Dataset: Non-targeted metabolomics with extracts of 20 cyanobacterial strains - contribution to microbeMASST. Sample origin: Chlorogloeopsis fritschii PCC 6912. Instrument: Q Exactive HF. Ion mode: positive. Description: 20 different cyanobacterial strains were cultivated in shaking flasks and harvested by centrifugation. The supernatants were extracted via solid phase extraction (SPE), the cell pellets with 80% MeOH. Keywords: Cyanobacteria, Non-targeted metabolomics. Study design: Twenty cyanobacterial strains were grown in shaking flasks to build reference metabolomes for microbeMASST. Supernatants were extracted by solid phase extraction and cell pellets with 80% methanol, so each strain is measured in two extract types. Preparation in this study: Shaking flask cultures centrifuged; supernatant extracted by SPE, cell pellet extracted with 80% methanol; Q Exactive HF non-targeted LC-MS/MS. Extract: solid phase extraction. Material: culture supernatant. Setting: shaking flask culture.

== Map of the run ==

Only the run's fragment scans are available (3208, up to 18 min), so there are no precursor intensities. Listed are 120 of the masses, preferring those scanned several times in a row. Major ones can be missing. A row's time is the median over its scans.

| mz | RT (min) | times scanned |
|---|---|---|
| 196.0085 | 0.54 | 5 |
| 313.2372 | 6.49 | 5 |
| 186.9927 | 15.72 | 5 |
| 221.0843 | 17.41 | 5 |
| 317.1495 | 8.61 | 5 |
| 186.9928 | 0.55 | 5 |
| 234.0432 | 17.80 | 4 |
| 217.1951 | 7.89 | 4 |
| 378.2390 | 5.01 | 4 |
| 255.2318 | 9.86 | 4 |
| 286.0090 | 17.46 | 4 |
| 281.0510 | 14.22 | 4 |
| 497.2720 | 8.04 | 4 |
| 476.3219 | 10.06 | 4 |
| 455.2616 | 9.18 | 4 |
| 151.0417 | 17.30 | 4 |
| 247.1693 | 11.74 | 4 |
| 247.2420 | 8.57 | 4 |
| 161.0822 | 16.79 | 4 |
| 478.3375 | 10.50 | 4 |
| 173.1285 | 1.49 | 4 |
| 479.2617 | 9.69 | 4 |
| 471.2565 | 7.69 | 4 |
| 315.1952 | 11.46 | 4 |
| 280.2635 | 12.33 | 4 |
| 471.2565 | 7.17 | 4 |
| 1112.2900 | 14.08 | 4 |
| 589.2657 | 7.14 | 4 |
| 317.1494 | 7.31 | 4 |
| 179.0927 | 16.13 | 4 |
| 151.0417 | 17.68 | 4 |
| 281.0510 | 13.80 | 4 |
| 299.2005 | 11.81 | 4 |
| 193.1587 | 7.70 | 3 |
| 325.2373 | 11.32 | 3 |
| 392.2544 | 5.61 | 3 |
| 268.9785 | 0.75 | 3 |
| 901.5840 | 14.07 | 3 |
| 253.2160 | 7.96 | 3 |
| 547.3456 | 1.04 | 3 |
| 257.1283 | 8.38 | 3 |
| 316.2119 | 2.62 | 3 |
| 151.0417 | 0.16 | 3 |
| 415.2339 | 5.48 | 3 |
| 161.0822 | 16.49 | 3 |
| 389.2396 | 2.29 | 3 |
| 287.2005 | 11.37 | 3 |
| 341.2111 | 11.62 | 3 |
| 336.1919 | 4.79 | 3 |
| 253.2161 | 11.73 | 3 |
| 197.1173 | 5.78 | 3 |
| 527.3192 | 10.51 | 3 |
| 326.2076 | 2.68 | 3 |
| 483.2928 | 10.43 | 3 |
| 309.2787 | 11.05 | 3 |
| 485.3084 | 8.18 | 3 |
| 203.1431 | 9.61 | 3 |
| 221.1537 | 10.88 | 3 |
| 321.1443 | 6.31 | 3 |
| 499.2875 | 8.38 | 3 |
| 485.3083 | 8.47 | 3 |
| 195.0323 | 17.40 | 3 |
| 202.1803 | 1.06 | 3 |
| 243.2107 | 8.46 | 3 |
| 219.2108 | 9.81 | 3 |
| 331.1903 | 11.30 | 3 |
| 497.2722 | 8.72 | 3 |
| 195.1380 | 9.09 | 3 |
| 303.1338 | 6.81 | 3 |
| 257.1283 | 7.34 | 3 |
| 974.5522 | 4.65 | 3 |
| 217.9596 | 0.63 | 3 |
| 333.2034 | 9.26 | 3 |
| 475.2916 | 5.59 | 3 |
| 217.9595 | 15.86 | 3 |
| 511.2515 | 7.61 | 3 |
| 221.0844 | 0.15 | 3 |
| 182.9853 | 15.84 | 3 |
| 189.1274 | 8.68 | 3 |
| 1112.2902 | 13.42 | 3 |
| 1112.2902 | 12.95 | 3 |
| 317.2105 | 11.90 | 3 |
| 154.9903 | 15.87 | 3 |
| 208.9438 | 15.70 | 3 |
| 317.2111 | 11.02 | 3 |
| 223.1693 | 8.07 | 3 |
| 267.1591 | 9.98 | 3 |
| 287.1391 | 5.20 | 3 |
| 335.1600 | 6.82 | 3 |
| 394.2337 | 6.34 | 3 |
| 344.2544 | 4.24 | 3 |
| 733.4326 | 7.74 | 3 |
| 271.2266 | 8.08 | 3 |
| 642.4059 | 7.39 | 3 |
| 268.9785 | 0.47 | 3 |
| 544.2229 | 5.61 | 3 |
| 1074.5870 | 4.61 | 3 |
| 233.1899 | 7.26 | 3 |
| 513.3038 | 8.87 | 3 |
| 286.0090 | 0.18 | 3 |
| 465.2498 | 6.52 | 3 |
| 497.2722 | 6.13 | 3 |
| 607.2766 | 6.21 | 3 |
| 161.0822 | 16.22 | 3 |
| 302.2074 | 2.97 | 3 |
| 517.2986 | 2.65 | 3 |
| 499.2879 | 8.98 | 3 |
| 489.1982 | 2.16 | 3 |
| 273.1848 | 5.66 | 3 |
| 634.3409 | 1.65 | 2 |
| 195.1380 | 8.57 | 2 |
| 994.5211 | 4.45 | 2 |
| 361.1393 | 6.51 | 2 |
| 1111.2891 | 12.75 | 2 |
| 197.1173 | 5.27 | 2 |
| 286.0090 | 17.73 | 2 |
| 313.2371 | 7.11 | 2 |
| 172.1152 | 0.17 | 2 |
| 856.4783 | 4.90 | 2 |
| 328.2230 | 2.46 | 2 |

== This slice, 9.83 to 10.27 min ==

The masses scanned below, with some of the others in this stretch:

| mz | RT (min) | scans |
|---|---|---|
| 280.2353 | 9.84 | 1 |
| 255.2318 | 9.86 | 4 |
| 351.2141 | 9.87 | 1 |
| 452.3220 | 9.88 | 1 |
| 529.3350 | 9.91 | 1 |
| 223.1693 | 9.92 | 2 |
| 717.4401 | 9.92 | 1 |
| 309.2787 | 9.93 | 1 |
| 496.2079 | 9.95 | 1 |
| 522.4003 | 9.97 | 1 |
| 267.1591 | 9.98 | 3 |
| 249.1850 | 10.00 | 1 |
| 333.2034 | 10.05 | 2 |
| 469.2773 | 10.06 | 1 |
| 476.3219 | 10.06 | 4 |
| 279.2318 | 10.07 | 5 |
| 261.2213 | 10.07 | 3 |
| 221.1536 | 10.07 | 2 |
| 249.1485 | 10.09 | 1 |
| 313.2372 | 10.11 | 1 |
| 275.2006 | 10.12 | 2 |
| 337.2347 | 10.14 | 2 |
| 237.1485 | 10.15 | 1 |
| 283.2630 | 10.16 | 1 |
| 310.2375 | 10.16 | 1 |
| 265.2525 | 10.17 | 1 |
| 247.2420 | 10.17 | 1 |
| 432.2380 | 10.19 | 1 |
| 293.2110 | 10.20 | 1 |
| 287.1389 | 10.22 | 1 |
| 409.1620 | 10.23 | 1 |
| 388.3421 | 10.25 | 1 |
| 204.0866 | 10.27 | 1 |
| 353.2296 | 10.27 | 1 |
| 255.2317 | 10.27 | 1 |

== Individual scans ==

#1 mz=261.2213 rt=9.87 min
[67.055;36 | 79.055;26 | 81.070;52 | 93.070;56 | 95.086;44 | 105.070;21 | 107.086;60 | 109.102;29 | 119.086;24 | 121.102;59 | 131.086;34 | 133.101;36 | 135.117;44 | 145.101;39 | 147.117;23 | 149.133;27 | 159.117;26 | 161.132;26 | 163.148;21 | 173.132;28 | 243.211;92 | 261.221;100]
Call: A weak lead: FA 18:3, C18H30O2, [M+H-H2O]+. Confidence 0.54.
Annotated peaks:
- 67.055: C5H7+
- 79.055: C6H7+
- 81.070: C6H9+
- 93.070: C7H9+
- 95.086: C7H11+
- 105.070: C8H9+
- 107.086: C8H11+
- 109.102: C8H13+
- 119.086: C9H11+
- 121.102: C9H13+
- 131.086: C10H11+
- 133.101: C10H13+
- 135.117: C10H15+
- 145.101: C11H13+
- 147.117: C11H15+
- 149.133: C11H17+
- 159.117: C12H15+
- 161.132: C12H17+
- 163.148: C12H19+
- 173.132: C13H17+
- 243.211: C18H27+
- 261.221: precursor

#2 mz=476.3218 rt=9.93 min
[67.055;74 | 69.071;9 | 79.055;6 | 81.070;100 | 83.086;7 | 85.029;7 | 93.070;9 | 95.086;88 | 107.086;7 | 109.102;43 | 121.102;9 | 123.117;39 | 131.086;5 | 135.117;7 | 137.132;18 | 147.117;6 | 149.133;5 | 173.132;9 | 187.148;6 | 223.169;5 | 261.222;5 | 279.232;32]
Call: Likely formula C24H42O8 ([M+NH4]+, ion C24H46NO8+). Confidence 0.93.
Annotated peaks:
- 67.055: C5H7+
- 69.071: C5H9+
- 79.055: C6H7+
- 81.070: C6H9+
- 83.086: C6H11+
- 85.029: C4H5O2+
- 93.070: C7H9+
- 95.086: C7H11+
- 107.086: C8H11+
- 109.102: C8H13+
- 121.102: C9H13+
- 123.117: C9H15+
- 131.086: C10H11+
- 135.117: C10H15+
- 137.132: C10H17+
- 147.117: C11H15+
- 149.133: C11H17+
- 173.132: C13H17+
- 187.148: C14H19+
- 223.169: C14H23O2+
- 261.222: C18H29O+
- 279.232: C18H31O2+

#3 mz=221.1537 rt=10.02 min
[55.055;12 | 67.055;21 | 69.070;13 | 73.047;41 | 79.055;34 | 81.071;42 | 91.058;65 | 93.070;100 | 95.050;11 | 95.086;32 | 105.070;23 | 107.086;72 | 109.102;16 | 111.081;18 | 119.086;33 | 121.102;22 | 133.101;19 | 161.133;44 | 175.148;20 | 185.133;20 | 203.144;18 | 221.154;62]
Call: Ion formula C14H21O2+; adduct and structure open. Confidence 1.00.
Annotated peaks:
- 55.055: C4H7+
- 67.055: C5H7+
- 69.070: C5H9+
- 79.055: C6H7+
- 81.071: C6H9+
- 93.070: C7H9+
- 95.050: C6H7O+
- 95.086: C7H11+
- 105.070: C8H9+
- 107.086: C8H11+
- 109.102: C8H13+
- 111.081: C7H11O+
- 119.086: C9H11+
- 121.102: C9H13+
- 133.101: C10H13+
- 161.133: C12H17+
- 175.148: C13H19+
- 185.133: C14H17+
- 203.144: C14H19O+
- 221.154: precursor

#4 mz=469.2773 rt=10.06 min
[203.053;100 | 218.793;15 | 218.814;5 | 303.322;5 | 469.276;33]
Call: Best ion formula, uncertain: C23H42NaO8+. Confidence 0.59.
Annotated peaks:
- 203.053: C6H12NaO6+
- 469.276: precursor

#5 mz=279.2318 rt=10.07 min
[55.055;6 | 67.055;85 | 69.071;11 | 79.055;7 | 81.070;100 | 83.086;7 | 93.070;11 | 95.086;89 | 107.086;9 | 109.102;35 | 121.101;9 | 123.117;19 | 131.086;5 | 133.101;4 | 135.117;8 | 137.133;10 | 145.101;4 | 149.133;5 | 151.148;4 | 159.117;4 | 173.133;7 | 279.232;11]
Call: Ion formula C18H31O2+; adduct and structure open. Confidence 1.00.
Annotated peaks:
- 55.055: C4H7+
- 67.055: C5H7+
- 69.071: C5H9+
- 79.055: C6H7+
- 81.070: C6H9+
- 83.086: C6H11+
- 93.070: C7H9+
- 95.086: C7H11+
- 107.086: C8H11+
- 109.102: C8H13+
- 121.101: C9H13+
- 123.117: C9H15+
- 131.086: C10H11+
- 135.117: C10H15+
- 137.133: C10H17+
- 149.133: C11H17+
- 279.232: precursor

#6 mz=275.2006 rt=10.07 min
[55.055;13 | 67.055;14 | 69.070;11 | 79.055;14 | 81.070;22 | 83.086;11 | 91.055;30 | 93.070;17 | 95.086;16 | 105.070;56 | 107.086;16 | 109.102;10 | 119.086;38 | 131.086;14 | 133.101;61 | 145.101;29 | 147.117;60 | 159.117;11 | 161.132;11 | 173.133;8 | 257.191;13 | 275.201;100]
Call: Ion formula C18H27O2+; adduct and structure open. Confidence 1.00.
Annotated peaks:
- 55.055: C4H7+
- 67.055: C5H7+
- 69.070: C5H9+
- 79.055: C6H7+
- 81.070: C6H9+
- 83.086: C6H11+
- 91.055: C7H7+
- 93.070: C7H9+
- 95.086: C7H11+
- 105.070: C8H9+
- 107.086: C8H11+
- 109.102: C8H13+
- 119.086: C9H11+
- 131.086: C10H11+
- 133.101: C10H13+
- 145.101: C11H13+
- 147.117: C11H15+
- 159.117: C12H15+
- 161.132: C12H17+
- 173.133: C13H17+
- 257.191: C18H25O+
- 275.201: precursor

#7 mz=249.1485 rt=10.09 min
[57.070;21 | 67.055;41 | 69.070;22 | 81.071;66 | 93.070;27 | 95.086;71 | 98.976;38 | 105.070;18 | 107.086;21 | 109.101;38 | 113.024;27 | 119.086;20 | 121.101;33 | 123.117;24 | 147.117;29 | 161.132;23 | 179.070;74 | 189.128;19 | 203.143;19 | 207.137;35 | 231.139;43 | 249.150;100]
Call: Ion formula C15H21O3+; adduct and structure open. Confidence 1.00.
Annotated peaks:
- 57.070: C4H9+
- 67.055: C5H7+
- 69.070: C5H9+
- 81.071: C6H9+
- 93.070: C7H9+
- 95.086: C7H11+
- 105.070: C8H9+
- 107.086: C8H11+
- 109.101: C8H13+
- 113.024: C5H5O3+
- 119.086: C9H11+
- 121.101: C9H13+
- 123.117: C9H15+
- 147.117: C11H15+
- 161.132: C12H17+
- 179.070: C10H11O3+
- 189.128: C13H17O+
- 203.143: C14H19O+
- 231.139: C15H19O2+
- 249.150: precursor

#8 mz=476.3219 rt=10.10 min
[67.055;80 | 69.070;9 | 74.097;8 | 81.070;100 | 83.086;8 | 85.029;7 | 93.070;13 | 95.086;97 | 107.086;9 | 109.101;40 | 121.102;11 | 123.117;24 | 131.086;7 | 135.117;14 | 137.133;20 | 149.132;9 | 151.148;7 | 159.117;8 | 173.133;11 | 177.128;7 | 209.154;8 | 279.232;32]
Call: Ion formula C24H46NO8+; adduct and structure open. Confidence 0.93.
Annotated peaks:
- 67.055: C5H7+
- 69.070: C5H9+
- 81.070: C6H9+
- 83.086: C6H11+
- 85.029: C4H5O2+
- 93.070: C7H9+
- 95.086: C7H11+
- 107.086: C8H11+
- 109.101: C8H13+
- 121.102: C9H13+
- 123.117: C9H15+
- 131.086: C10H11+
- 135.117: C10H15+
- 137.133: C10H17+
- 149.132: C11H17+
- 151.148: C11H19+
- 159.117: C12H15+
- 173.133: C13H17+
- 177.128: C12H17O+
- 209.154: C13H21O2+
- 279.232: C18H31O2+

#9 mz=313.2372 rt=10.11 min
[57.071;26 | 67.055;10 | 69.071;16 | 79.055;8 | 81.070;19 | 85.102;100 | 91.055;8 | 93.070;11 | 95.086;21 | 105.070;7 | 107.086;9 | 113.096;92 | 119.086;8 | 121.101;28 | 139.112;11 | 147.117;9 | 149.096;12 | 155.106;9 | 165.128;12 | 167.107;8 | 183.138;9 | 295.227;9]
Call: Ion formula C18H33O4+; adduct and structure open. Confidence 0.99.
Chance of each structure for C18H32O4 [M+H]+:
- 10,12-dioxooctadecanoic acid, CCCCCCC(=O)CC(=O)CCCCCCCCC(=O)O 0.13
- not listed 0.87
Annotated peaks:
- 57.071: C4H9+
- 67.055: C5H7+
- 69.071: C5H9+
- 79.055: C6H7+
- 81.070: C6H9+
- 85.102: C6H13+
- 91.055: C7H7+
- 93.070: C7H9+
- 95.086: C7H11+
- 105.070: C8H9+
- 107.086: C8H11+
- 113.096: C7H13O+
- 119.086: C9H11+
- 121.101: C9H13+
- 139.112: C9H15O+
- 147.117: C11H15+
- 149.096: C10H13O+
- 155.106: C9H15O2+
- 165.128: C11H17O+
- 167.107: C10H15O2+
- 183.138: C11H19O2+
- 295.227: C18H31O3+

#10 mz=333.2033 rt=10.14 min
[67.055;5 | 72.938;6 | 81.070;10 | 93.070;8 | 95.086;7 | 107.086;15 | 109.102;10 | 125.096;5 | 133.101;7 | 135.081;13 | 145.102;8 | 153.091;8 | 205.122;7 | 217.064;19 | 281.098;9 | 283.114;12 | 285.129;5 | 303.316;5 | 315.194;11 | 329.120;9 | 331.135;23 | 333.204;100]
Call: Best ion formula, uncertain: C18H30NaO4+. This ion alone may not settle the call. Confidence 0.52.
Annotated peaks:
- 67.055: C5H7+
- 81.070: C6H9+
- 93.070: C7H9+
- 95.086: C7H11+
- 107.086: C8H11+
- 109.102: C8H13+
- 125.096: C8H13O+
- 133.101: C10H13+
- 135.081: C9H11O+
- 145.102: C11H13+
- 153.091: C9H13O2+
- 205.122: C13H17O2+
- 315.194: C18H28NaO3+
- 333.204: precursor

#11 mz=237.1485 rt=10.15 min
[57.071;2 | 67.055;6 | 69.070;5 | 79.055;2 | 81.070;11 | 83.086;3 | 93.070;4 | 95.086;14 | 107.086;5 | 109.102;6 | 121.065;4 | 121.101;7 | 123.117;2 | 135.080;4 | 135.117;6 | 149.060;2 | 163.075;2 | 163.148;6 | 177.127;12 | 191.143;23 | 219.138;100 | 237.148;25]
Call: Ion formula C14H21O3+; adduct and structure open. Confidence 0.99.
Annotated peaks:
- 67.055: C5H7+
- 69.070: C5H9+
- 81.070: C6H9+
- 93.070: C7H9+
- 95.086: C7H11+
- 107.086: C8H11+
- 109.102: C8H13+
- 121.065: C8H9O+
- 121.101: C9H13+
- 135.117: C10H15+
- 163.148: C12H19+
- 177.127: C12H17O+
- 191.143: C13H19O+
- 219.138: C14H19O2+
- 237.148: precursor

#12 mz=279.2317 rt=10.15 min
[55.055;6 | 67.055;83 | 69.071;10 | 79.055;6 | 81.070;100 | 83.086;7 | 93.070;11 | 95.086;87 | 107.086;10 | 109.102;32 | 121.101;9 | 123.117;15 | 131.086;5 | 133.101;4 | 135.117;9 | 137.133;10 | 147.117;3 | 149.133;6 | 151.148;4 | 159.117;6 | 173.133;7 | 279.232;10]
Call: Ion formula C18H31O2+; adduct and structure open. Confidence 1.00.
Annotated peaks:
- 55.055: C4H7+
- 67.055: C5H7+
- 69.071: C5H9+
- 79.055: C6H7+
- 81.070: C6H9+
- 83.086: C6H11+
- 93.070: C7H9+
- 95.086: C7H11+
- 107.086: C8H11+
- 109.102: C8H13+
- 121.101: C9H13+
- 123.117: C9H15+
- 131.086: C10H11+
- 135.117: C10H15+
- 137.133: C10H17+
- 149.133: C11H17+
- 151.148: C11H19+
- 279.232: precursor

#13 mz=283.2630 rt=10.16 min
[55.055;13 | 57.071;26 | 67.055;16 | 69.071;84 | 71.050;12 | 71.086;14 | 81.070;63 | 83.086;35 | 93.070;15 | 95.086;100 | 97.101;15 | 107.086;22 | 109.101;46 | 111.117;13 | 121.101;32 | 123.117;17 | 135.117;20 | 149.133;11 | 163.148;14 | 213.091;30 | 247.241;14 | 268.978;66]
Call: Likely formula C18H34O2 ([M+H]+, ion C18H35O2+). Confidence 0.79.
Annotated peaks:
- 55.055: C4H7+
- 57.071: C4H9+
- 67.055: C5H7+
- 69.071: C5H9+
- 71.050: C4H7O+
- 71.086: C5H11+
- 81.070: C6H9+
- 83.086: C6H11+
- 93.070: C7H9+
- 95.086: C7H11+
- 97.101: C7H13+
- 107.086: C8H11+
- 109.101: C8H13+
- 111.117: C8H15+
- 121.101: C9H13+
- 123.117: C9H15+
- 135.117: C10H15+
- 149.133: C11H17+

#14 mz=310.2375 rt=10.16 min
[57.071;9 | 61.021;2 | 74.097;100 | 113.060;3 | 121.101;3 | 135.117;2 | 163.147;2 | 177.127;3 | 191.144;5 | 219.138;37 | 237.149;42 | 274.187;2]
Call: Ion formula C18H32NO3+; adduct and structure open. Confidence 0.97.
Annotated peaks:
- 57.071: C4H9+
- 74.097: C4H12N+
- 191.144: C13H19O+
- 237.149: C14H21O3+

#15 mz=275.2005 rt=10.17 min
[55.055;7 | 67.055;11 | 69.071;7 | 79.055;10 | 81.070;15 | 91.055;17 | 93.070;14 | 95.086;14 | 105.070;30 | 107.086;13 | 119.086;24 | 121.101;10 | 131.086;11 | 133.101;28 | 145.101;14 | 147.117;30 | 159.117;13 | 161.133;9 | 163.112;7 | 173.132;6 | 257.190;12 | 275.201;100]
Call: Ion formula C18H27O2+; adduct and structure open. Confidence 1.00.
Annotated peaks:
- 55.055: C4H7+
- 67.055: C5H7+
- 69.071: C5H9+
- 79.055: C6H7+
- 81.070: C6H9+
- 91.055: C7H7+
- 93.070: C7H9+
- 95.086: C7H11+
- 105.070: C8H9+
- 107.086: C8H11+
- 119.086: C9H11+
- 121.101: C9H13+
- 131.086: C10H11+
- 133.101: C10H13+
- 145.101: C11H13+
- 147.117: C11H15+
- 159.117: C12H15+
- 161.133: C12H17+
- 163.112: C11H15O+
- 173.132: C13H17+
- 275.201: precursor

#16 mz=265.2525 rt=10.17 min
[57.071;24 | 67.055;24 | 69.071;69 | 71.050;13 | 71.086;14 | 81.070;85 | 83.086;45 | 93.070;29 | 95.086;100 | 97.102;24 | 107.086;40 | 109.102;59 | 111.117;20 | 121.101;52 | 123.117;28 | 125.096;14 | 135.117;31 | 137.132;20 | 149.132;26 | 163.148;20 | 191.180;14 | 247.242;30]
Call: FA 18:1, C18H34O2, [M+H-H2O]+ (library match).
Annotated peaks:
- 57.071: C4H9+
- 67.055: C5H7+
- 69.071: C5H9+
- 71.050: C4H7O+
- 71.086: C5H11+
- 81.070: C6H9+
- 83.086: C6H11+
- 93.070: C7H9+
- 95.086: C7H11+
- 97.102: C7H13+
- 107.086: C8H11+
- 109.102: C8H13+
- 111.117: C8H15+
- 121.101: C9H13+
- 123.117: C9H15+
- 125.096: C8H13O+
- 135.117: C10H15+
- 137.132: C10H17+
- 149.132: C11H17+
- 163.148: C12H19+
- 191.180: C14H23+
- 247.242: C18H31+

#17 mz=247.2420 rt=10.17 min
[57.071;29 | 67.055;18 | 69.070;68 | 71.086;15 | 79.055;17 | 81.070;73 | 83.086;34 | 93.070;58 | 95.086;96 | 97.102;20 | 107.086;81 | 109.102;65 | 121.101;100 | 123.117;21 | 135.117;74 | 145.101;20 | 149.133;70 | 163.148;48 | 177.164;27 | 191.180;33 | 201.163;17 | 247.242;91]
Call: Ion formula C18H31+; adduct and structure open. Confidence 1.00.
Annotated peaks:
- 57.071: C4H9+
- 67.055: C5H7+
- 69.070: C5H9+
- 71.086: C5H11+
- 79.055: C6H7+
- 81.070: C6H9+
- 83.086: C6H11+
- 93.070: C7H9+
- 95.086: C7H11+
- 97.102: C7H13+
- 107.086: C8H11+
- 109.102: C8H13+
- 121.101: C9H13+
- 123.117: C9H15+
- 135.117: C10H15+
- 149.133: C11H17+
- 163.148: C12H19+
- 177.164: C13H21+
- 191.180: C14H23+
- 247.242: precursor

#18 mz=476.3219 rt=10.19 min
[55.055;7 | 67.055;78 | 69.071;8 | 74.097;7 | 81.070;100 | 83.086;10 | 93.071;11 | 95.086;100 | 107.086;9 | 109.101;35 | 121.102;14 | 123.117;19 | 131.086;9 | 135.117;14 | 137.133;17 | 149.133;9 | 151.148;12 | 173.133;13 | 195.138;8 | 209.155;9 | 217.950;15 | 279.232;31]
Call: Likely formula C24H42O8 ([M+NH4]+, ion C24H46NO8+). Confidence 0.92.
Annotated peaks:
- 55.055: C4H7+
- 67.055: C5H7+
- 69.071: C5H9+
- 81.070: C6H9+
- 83.086: C6H11+
- 93.071: C7H9+
- 95.086: C7H11+
- 107.086: C8H11+
- 109.101: C8H13+
- 121.102: C9H13+
- 123.117: C9H15+
- 131.086: C10H11+
- 135.117: C10H15+
- 137.133: C10H17+
- 149.133: C11H17+
- 151.148: C11H19+
- 173.133: C13H17+
- 195.138: C12H19O2+
- 209.155: C13H21O2+

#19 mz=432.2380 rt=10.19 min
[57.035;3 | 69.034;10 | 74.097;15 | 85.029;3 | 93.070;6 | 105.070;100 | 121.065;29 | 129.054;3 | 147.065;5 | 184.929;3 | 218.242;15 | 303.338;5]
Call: Best ion formula, uncertain: C24H34NO6+. Confidence 0.85.
Annotated peaks:
- 69.034: C4H5O+
- 74.097: C4H12N+
- 93.070: C7H9+
- 105.070: C8H9+
- 121.065: C8H9O+
- 147.065: C6H11O4+

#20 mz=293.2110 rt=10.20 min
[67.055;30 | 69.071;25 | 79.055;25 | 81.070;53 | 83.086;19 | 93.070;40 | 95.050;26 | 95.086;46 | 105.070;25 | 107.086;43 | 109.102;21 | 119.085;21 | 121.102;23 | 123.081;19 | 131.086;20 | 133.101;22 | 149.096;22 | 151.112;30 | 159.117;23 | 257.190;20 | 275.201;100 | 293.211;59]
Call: Ion formula C18H29O3+; adduct and structure open. Confidence 1.00. Class: Fatty Acyls.
Annotated peaks:
- 67.055: C5H7+
- 69.071: C5H9+
- 79.055: C6H7+
- 81.070: C6H9+
- 83.086: C6H11+
- 93.070: C7H9+
- 95.050: C6H7O+
- 95.086: C7H11+
- 105.070: C8H9+
- 107.086: C8H11+
- 109.102: C8H13+
- 119.085: C9H11+
- 121.102: C9H13+
- 123.081: C8H11O+
- 131.086: C10H11+
- 133.101: C10H13+
- 149.096: C10H13O+
- 151.112: C10H15O+
- 159.117: C12H15+
- 257.190: C18H25O+
- 275.201: C18H27O2+
- 293.211: precursor

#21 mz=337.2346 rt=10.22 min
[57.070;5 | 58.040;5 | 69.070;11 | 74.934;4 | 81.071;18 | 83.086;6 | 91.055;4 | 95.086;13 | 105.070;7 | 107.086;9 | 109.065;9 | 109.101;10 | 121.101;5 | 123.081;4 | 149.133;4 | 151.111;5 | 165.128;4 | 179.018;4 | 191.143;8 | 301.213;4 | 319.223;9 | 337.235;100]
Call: Best ion formula, uncertain: C18H34NaO4+. This spectrum alone may not be enough to confirm it. Confidence 0.66.
Annotated peaks:
- 57.070: C4H9+
- 69.070: C5H9+
- 81.071: C6H9+
- 83.086: C6H11+
- 91.055: C7H7+
- 95.086: C7H11+
- 105.070: C8H9+
- 107.086: C8H11+
- 109.065: C7H9O+
- 109.101: C8H13+
- 121.101: C9H13+
- 123.081: C8H11O+
- 149.133: C11H17+
- 151.111: C10H15O+
- 165.128: C11H17O+
- 337.235: precursor

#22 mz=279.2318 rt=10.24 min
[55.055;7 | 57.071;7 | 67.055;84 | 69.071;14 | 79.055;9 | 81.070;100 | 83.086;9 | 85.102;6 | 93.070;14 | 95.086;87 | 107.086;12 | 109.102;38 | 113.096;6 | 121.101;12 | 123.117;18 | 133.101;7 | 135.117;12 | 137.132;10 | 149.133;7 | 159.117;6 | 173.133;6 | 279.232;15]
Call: Ion formula C18H31O2+; adduct and structure open. Confidence 1.00.
Annotated peaks:
- 55.055: C4H7+
- 57.071: C4H9+
- 67.055: C5H7+
- 69.071: C5H9+
- 79.055: C6H7+
- 81.070: C6H9+
- 83.086: C6H11+
- 85.102: C6H13+
- 93.070: C7H9+
- 95.086: C7H11+
- 107.086: C8H11+
- 109.102: C8H13+
- 113.096: C7H13O+
- 121.101: C9H13+
- 123.117: C9H15+
- 133.101: C10H13+
- 135.117: C10H15+
- 137.132: C10H17+
- 149.133: C11H17+
- 279.232: precursor

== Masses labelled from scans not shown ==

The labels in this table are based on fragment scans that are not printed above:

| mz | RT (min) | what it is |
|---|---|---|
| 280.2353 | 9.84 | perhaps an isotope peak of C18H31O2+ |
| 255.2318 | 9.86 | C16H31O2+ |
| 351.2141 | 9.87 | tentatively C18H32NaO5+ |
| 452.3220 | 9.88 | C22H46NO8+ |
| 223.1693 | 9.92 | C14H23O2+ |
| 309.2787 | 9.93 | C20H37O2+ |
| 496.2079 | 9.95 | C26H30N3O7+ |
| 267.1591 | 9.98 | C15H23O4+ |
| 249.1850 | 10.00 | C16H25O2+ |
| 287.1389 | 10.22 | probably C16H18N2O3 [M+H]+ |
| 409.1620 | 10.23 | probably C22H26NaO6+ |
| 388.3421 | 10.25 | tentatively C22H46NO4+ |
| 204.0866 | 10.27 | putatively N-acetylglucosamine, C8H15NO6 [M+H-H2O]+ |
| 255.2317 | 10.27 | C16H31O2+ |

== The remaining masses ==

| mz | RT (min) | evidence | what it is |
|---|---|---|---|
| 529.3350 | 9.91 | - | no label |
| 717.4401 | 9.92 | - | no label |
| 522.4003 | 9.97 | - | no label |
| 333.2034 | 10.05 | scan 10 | tentatively C18H30NaO4+ |
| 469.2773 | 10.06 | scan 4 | tentatively C23H42NaO8+ |
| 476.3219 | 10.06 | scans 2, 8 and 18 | probably C24H42O8 [M+NH4]+ |
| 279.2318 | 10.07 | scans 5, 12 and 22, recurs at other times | C18H31O2+ (perhaps background, or a peak's tail) |
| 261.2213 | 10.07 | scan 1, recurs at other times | tentatively FA 18:3, C18H30O2 [M+H-H2O]+ (perhaps background, or a peak's tail) |
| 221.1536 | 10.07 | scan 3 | C14H21O2+ |
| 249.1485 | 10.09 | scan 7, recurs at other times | C15H21O3+ (perhaps background, or a peak's tail) |
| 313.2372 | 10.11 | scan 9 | C18H33O4+ |
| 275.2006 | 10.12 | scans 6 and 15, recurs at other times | C18H27O2+ (perhaps background, or a peak's tail) |
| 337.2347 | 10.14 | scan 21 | tentatively C18H34NaO4+ |
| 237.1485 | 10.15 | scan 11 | C14H21O3+ |
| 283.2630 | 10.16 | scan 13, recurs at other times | probably C18H34O2 [M+H]+ (perhaps background, or a peak's tail) |
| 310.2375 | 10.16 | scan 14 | C18H32NO3+ |
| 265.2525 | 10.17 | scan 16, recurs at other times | putatively FA 18:1, C18H34O2 [M+H-H2O]+ (perhaps background, or a peak's tail) |
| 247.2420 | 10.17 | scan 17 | C18H31+ |
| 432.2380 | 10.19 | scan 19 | tentatively C24H34NO6+ |
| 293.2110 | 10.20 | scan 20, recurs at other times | C18H29O3+ (perhaps background, or a peak's tail) |
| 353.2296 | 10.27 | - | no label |